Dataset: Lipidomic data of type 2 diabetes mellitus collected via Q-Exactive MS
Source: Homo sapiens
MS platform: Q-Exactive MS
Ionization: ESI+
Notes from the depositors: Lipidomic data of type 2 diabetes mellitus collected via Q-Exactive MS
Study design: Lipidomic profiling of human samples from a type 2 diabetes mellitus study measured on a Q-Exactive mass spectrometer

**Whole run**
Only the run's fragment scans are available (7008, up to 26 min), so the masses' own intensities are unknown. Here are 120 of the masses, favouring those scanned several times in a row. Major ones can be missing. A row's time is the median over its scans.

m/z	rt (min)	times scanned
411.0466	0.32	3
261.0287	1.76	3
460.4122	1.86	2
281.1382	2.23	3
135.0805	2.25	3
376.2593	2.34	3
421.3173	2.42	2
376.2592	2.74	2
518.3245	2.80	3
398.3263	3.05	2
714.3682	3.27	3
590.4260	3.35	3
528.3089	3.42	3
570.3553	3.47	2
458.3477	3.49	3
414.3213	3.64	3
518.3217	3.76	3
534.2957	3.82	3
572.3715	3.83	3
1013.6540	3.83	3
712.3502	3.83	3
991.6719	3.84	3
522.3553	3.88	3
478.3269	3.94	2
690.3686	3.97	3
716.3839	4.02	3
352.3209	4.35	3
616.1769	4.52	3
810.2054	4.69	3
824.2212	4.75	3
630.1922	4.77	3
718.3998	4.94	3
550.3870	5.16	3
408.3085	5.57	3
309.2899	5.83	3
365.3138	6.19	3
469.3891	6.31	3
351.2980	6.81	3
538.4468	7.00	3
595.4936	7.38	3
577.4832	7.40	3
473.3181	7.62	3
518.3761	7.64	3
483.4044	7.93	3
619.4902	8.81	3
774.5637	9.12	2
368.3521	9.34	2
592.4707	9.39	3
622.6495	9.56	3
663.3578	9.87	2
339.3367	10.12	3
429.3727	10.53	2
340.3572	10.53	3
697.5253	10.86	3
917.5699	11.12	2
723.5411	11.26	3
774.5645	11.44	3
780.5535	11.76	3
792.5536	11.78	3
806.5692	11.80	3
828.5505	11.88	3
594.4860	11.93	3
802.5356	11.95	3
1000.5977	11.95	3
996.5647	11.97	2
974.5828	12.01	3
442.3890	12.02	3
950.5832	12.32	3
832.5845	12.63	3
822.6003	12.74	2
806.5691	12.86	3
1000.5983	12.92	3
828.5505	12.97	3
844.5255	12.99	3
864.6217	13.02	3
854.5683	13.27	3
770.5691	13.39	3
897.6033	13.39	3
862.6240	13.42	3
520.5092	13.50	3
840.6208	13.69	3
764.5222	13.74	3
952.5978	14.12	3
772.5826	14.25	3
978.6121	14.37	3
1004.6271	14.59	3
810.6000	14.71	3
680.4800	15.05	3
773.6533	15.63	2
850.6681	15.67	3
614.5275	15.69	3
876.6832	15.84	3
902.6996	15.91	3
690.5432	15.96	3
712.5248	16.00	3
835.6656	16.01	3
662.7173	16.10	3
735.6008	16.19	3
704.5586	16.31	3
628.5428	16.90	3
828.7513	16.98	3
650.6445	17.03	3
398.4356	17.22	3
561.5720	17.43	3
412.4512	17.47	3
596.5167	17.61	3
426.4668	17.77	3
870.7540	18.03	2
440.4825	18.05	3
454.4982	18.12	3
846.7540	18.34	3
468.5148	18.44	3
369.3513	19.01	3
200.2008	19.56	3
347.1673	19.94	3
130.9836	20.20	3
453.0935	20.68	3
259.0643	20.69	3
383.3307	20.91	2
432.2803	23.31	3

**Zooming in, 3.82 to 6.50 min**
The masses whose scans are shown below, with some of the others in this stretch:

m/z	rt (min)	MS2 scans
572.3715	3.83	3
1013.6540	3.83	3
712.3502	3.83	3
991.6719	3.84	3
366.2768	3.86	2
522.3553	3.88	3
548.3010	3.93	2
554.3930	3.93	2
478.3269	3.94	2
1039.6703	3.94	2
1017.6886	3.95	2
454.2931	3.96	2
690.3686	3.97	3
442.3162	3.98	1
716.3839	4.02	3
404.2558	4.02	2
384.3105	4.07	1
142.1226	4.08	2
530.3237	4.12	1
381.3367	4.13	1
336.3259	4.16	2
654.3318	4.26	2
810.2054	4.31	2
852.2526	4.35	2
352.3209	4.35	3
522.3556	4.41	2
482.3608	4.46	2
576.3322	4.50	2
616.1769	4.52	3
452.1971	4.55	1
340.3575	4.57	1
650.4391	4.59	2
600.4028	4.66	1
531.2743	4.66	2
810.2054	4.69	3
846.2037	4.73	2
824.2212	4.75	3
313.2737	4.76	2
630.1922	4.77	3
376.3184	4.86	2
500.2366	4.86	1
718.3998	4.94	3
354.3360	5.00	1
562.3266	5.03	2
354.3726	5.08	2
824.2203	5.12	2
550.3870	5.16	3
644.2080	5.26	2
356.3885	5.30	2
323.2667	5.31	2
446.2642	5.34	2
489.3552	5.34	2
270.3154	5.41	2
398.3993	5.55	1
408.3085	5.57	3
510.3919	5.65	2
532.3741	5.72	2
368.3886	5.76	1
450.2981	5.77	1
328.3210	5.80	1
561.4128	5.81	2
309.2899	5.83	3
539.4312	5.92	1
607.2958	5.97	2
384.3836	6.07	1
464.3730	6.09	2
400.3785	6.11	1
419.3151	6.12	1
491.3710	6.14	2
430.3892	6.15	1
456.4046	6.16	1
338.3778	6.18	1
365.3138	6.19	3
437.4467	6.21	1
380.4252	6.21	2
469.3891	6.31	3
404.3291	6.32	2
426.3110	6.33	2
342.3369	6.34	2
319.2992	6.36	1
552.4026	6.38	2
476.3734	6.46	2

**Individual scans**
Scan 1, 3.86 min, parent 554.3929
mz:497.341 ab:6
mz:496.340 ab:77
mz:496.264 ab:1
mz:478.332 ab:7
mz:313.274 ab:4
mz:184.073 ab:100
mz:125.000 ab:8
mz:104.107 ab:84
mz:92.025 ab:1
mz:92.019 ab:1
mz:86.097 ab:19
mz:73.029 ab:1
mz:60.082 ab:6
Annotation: C26H57N3O7P+; most likely C26H53N2O7P as [M+NH4]+. No structure assigned.

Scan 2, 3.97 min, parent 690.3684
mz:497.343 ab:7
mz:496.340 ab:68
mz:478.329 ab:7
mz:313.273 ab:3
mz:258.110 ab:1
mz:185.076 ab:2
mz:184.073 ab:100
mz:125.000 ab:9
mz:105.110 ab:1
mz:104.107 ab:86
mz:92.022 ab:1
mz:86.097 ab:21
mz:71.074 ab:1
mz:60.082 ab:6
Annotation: By mass alone: 104.107 C5H14NO+, 86.097 C5H12N+. Formula: undetermined. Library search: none.

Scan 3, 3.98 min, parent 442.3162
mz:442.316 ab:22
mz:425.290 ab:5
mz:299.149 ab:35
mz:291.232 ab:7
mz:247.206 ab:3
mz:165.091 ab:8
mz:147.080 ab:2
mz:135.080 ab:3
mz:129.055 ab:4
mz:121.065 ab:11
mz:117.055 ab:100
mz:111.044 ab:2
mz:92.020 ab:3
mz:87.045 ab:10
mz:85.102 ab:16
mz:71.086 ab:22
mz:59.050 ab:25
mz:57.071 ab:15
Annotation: [M+NH4]+ of C24H40O6; a weak lead is CCCCCCCCCc1ccc(OCCOCCOCCOCC(=O)OC)cc1 or something close to it.
Chance of each structure for C24H40O6 [M+NH4]+:
- CCCCCCCCCc1ccc(OCCOCCOCCOCC(=O)OC)cc1 (0.43)
- CCCCCCC(C)(C)c1ccc(OCCOCCOCCOCC(=O)OC)cc1 (in silico) (0.04)
- other (0.53)

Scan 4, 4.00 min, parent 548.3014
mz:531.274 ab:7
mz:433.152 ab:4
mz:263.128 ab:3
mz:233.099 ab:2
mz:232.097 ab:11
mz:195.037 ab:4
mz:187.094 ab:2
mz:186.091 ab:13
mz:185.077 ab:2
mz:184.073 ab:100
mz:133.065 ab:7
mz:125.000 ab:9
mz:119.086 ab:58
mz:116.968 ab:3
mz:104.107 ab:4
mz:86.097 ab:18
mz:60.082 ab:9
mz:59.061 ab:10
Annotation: By mass alone: 119.086 C9H11+, 86.097 C5H12N+. Formula: undetermined. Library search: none.

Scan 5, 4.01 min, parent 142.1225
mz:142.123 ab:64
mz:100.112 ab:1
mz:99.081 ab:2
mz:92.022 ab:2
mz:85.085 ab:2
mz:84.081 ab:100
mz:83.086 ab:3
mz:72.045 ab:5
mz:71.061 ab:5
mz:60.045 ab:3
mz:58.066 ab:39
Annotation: C8H16NO+; most likely C8H15NO as [M+H]+. No structure assigned.

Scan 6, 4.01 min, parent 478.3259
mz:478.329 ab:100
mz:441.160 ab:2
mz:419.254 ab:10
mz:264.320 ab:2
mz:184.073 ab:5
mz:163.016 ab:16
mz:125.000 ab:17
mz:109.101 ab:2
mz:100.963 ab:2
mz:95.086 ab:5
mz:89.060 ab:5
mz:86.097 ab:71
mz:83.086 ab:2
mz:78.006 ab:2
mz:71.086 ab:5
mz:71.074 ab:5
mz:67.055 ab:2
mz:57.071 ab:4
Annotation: Losses from the precursor: C3H9N to 419.254. By mass alone: 95.086 C7H11+, 89.060 C4H9O2+, 86.097 C5H12N+, 71.086 C5H11+. Formula: undetermined. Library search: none.

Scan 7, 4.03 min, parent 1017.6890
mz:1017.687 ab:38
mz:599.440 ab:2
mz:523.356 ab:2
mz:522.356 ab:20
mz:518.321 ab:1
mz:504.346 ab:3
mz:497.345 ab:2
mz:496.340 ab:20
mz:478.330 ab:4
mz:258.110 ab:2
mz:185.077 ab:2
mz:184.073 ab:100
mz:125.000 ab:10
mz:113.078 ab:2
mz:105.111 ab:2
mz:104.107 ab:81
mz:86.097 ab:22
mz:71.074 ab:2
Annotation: By mass alone: 104.107 C5H14NO+, 86.097 C5H12N+. Formula: undetermined. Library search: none.

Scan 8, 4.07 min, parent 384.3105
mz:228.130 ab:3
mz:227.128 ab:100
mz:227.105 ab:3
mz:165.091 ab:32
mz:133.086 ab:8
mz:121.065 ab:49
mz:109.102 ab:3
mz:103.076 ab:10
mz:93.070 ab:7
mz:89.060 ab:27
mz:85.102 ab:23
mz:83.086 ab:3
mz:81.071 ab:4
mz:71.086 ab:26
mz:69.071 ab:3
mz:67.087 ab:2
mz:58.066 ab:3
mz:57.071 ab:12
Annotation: C22H42NO4+; most likely C22H38O4 as [M+NH4]+. No structure assigned.
Chance of each structure for C22H38O4 [M+NH4]+:
- 2-[2-(2-decoxyethoxy)ethoxy]ethoxybenzene, CCCCCCCCCCOCCOCCOCCOc1ccccc1 (0.12)
- other (0.88)

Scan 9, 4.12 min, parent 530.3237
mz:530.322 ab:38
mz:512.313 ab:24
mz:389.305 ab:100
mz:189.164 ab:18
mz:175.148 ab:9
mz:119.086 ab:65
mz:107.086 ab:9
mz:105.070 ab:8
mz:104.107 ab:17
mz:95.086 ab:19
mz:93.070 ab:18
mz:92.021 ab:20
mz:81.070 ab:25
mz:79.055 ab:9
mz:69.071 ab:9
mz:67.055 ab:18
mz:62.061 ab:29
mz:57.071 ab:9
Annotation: lysophosphatidylethanolamine; LPE 22:4; C27H48NO7P; [M+H]+.

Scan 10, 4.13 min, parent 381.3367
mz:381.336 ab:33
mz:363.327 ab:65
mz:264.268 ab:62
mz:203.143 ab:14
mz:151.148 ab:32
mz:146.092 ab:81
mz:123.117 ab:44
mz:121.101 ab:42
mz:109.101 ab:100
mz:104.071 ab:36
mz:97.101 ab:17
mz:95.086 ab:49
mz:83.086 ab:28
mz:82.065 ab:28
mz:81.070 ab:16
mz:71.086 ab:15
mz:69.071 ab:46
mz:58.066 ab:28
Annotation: The ion is C24H45O3+.

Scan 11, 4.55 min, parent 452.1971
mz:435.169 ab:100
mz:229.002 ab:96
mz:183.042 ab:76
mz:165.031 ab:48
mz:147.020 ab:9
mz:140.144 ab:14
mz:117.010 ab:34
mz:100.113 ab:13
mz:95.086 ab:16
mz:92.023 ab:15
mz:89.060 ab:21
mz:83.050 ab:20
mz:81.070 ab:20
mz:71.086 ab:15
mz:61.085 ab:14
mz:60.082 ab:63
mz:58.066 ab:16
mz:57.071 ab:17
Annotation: Tentative composition C19H36NO7P2+. This scan alone may not settle the call.

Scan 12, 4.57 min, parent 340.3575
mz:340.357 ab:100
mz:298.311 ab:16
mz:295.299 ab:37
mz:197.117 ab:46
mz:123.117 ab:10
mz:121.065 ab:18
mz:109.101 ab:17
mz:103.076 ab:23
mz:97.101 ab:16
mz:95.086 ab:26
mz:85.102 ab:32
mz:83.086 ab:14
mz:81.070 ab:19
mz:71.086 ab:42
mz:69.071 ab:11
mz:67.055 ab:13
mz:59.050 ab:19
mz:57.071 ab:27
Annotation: Losses from the precursor: C3H6 to 298.311. Tentative composition C22H46NO+.

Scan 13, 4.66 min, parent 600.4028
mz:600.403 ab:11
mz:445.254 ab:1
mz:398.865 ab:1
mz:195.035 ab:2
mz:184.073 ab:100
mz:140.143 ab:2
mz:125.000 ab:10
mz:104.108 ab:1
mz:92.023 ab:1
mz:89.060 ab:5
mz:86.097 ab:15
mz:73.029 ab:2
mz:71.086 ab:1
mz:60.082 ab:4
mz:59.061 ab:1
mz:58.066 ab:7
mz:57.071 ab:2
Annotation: Probably PC 24:2, C32H60NO8P, as [M+H-H2O]+.

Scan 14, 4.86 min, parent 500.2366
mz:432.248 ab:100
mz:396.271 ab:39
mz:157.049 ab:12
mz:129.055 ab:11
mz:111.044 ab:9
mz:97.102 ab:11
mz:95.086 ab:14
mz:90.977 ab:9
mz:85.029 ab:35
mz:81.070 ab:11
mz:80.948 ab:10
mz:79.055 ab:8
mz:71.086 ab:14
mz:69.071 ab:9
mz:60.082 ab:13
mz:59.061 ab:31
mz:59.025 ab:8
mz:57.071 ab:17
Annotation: By mass alone: 129.055 C6H9O3+, 97.102 C7H13+, 95.086 C7H11+, 85.029 C4H5O2+, 71.086 C5H11+. Formula: undetermined. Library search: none.

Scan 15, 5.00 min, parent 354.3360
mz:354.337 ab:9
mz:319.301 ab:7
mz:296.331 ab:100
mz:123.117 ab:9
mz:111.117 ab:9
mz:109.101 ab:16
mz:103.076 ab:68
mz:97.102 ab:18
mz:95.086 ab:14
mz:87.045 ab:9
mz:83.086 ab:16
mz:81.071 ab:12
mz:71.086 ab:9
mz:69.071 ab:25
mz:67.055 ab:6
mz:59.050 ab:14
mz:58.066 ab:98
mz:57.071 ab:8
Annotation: The ion is C22H44NO2+.

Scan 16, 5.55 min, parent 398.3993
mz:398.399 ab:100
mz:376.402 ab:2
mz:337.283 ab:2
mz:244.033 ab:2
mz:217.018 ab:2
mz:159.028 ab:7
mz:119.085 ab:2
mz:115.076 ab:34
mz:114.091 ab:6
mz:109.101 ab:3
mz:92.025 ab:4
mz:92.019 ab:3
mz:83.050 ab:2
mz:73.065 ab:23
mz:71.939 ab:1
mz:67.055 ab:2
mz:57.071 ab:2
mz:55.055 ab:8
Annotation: By mass alone: 115.076 C6H11O2+, 114.091 C6H12NO+, 83.050 C5H7O+, 73.065 C4H9O+. Candidate ion formulas, none certain: C25H52NO2+, score 0.75. If right, neutral C25H51NO2, [M+H]+. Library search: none.

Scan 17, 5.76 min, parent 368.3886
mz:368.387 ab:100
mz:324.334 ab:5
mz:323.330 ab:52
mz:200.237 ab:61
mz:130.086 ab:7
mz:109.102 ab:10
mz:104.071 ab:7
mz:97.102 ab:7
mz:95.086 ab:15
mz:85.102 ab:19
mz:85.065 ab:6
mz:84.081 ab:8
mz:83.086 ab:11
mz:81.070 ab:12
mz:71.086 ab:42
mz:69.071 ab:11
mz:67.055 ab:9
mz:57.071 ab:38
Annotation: The ion is C24H50NO+.

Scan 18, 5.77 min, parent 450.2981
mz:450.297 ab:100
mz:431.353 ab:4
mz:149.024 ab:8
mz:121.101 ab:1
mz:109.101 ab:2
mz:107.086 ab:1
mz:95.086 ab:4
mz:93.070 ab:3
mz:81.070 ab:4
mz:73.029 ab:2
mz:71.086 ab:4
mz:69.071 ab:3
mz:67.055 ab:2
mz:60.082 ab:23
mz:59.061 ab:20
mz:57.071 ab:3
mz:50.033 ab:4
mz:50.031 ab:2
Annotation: The ion is C27H41NNaO3+. Another ion of the same compound would help confirm this.

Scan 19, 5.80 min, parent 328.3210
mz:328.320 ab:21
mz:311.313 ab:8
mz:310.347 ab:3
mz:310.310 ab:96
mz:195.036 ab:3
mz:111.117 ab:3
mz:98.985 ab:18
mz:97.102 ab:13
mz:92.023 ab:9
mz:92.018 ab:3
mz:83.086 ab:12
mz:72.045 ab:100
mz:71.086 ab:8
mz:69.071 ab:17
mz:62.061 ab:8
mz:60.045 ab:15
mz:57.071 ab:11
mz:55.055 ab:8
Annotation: C20H42NO2+; most likely C20H41NO2 as [M+H]+. No structure assigned.

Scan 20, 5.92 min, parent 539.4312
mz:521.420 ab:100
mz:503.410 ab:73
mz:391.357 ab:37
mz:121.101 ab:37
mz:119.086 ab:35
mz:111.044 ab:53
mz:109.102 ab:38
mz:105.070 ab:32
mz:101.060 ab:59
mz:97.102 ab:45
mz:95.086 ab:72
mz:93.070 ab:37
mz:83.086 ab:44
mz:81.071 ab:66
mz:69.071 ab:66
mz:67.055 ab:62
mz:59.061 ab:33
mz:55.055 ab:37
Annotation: Formula only (level 4): ion C32H59O6+; adduct uncertain.

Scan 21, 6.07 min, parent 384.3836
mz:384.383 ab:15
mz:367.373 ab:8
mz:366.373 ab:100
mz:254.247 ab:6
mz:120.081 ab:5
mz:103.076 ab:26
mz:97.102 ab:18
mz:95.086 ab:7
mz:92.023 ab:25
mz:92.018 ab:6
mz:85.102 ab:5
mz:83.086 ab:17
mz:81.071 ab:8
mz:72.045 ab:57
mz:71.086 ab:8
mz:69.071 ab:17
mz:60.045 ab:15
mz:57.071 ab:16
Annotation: C24H50NO2+; most likely C24H49NO2 as [M+H]+. No structure assigned.

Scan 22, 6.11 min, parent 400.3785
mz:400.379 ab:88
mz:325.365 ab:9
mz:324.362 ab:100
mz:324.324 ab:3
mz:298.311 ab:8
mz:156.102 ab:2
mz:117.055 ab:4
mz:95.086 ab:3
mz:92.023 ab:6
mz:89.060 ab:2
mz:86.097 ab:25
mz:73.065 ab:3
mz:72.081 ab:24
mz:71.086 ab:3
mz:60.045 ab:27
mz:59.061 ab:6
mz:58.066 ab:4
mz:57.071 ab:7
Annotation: C24H50NO3+; most likely C24H49NO3 as [M+H]+. No structure assigned.

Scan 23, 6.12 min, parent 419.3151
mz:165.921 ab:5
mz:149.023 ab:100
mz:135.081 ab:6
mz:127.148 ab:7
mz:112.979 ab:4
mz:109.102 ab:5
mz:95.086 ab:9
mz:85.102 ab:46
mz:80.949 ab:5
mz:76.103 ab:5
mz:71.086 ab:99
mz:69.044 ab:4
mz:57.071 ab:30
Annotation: The ion is C26H43O4+. Class: Benzene and substituted derivatives.

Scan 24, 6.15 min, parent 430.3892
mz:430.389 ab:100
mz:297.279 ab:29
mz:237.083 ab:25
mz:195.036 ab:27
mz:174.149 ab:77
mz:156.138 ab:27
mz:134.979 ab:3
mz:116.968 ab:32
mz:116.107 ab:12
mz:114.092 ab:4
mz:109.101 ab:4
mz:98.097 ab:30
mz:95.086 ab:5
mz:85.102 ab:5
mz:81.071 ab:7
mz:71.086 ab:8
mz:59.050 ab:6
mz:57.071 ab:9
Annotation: C25H52NO4+; most likely C25H51NO4 as [M+H]+. No structure assigned. Class: Fatty Acyls.
Chance of each structure for C25H51NO4 [M+H]+:
- CCCCCCCCCCCCCCCC(=O)OC(C)CN(CC(C)O)CC(C)O (in silico) (0.19)
- other (0.81)

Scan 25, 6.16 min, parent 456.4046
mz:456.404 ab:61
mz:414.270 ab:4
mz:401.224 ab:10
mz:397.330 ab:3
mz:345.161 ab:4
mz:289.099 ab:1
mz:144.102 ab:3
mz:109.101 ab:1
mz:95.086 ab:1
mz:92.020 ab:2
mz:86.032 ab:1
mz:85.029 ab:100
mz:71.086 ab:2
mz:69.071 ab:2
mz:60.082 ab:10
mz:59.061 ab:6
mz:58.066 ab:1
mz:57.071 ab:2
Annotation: Level 3: CAR 20:0 | C27H53NO4 | [M+H]+.

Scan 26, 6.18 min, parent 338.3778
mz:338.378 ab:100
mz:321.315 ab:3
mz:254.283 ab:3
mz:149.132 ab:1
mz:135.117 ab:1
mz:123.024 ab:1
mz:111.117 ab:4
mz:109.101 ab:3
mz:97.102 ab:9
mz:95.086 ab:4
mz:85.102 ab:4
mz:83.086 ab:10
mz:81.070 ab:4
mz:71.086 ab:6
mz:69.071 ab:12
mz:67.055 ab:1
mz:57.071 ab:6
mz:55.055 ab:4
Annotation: The ion is C23H48N+. Possibly formed in the source.

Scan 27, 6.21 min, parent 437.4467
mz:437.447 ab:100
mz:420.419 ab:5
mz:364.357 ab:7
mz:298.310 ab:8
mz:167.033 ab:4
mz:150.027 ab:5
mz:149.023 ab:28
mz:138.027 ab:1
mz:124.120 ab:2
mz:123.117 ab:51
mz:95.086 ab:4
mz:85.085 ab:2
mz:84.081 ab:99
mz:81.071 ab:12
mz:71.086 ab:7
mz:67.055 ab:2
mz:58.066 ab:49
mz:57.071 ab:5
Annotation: C28H57N2O+; most likely C28H56N2O as [M+H]+. No structure assigned.
Chance of each structure for C28H56N2O [M+H]+:
- CCCCCCCCCCCCCCCCCCC(=O)NC1CC(C)(C)NC(C)(C)C1 (in silico) (0.19)
- other (0.81)

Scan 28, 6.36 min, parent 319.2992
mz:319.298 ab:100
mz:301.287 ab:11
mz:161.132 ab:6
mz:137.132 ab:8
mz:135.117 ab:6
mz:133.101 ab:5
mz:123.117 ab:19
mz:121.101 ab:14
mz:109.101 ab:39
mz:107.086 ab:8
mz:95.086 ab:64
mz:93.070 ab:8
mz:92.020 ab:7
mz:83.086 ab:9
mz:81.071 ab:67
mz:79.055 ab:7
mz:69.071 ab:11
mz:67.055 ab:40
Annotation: By mass alone: 123.117 C9H15+, 109.101 C8H13+, 95.086 C7H11+, 81.071 C6H9+, 67.055 C5H7+. Candidate ion formulas, none certain: C22H39O+, score 0.95. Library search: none.

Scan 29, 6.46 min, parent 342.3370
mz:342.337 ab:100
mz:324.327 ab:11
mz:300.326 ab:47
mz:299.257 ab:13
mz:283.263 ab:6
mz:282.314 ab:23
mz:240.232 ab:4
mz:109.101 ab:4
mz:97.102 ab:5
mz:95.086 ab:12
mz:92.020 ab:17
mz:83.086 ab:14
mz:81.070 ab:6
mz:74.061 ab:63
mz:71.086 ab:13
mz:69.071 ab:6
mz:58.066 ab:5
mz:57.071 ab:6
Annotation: The ion is C21H44NO2+.

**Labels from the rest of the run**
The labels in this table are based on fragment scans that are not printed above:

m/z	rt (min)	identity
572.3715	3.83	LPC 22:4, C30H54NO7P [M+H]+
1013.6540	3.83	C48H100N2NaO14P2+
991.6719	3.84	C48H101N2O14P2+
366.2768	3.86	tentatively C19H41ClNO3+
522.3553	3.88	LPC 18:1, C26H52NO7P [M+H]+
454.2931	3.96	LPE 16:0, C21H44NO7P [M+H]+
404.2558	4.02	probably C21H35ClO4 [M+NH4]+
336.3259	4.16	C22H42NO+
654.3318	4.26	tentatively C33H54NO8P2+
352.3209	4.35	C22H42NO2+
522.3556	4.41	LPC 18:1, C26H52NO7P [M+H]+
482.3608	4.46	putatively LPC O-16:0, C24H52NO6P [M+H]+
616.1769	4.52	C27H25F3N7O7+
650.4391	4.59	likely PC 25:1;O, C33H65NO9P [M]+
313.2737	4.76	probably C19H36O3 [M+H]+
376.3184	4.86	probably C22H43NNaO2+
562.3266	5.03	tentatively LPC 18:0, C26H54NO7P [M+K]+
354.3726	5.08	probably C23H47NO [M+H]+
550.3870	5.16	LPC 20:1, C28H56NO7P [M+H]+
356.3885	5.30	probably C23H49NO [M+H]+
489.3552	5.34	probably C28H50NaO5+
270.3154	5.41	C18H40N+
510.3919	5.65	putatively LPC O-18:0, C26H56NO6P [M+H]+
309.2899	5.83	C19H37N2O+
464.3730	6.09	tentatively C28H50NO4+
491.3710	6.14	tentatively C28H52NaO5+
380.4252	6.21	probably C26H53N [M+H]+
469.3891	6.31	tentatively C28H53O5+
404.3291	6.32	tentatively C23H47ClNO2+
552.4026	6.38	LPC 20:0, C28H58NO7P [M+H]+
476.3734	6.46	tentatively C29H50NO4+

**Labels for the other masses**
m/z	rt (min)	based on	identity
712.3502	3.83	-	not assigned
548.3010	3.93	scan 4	not assigned
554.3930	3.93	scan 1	probably C26H53N2O7P [M+NH4]+
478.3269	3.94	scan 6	not assigned
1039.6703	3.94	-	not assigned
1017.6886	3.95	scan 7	not assigned
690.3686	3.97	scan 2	not assigned
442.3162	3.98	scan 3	tentatively CCCCCCCCCc1ccc(OCCOCCOCCOCC(=O)OC)cc1 or an isomer, C24H40O6 [M+NH4]+, usually a lab contaminant
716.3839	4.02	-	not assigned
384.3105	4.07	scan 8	probably C22H38O4 [M+NH4]+
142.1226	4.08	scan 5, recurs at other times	probably C8H15NO [M+H]+ (perhaps background, or a peak's tail)
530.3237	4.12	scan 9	LPE 22:4, C27H48NO7P [M+H]+
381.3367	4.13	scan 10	C24H45O3+
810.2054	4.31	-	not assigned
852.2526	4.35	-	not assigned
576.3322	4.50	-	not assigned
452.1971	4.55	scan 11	tentatively C19H36NO7P2+
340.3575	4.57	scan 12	tentatively C22H46NO+
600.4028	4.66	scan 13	likely PC 24:2, C32H60NO8P [M+H-H2O]+
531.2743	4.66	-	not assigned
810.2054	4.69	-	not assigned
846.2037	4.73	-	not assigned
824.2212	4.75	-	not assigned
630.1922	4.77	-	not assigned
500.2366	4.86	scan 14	not assigned
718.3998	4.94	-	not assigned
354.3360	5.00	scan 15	C22H44NO2+
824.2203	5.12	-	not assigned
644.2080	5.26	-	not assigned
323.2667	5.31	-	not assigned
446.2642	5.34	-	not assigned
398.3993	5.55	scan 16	not assigned
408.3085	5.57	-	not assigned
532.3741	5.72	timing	probably [M+Na]+ of the molecule that gives 510.3919 (putatively LPC O-18:0)
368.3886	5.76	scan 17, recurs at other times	C24H50NO+ (perhaps background, or a peak's tail)
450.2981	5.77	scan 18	probably C27H41NNaO3+
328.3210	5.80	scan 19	probably C20H41NO2 [M+H]+
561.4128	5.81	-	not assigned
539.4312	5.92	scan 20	C32H59O6+
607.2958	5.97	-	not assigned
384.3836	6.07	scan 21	probably C24H49NO2 [M+H]+
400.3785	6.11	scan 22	probably C24H49NO3 [M+H]+
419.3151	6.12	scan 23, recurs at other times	C26H43O4+ (perhaps background, or a peak's tail)
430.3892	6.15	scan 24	probably C25H51NO4 [M+H]+
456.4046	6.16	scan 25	CAR 20:0, C27H53NO4 [M+H]+
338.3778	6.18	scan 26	C23H48N+
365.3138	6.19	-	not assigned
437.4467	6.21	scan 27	probably C28H56N2O [M+H]+
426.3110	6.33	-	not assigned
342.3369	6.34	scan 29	C21H44NO2+
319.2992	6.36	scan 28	not assigned

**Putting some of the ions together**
- At 5.65 min, 2 masses probably come from one molecule, putatively LPC O-18:0 (C26H56NO6P): 510.3919 [M+H]+ and 532.3741 [M+Na]+.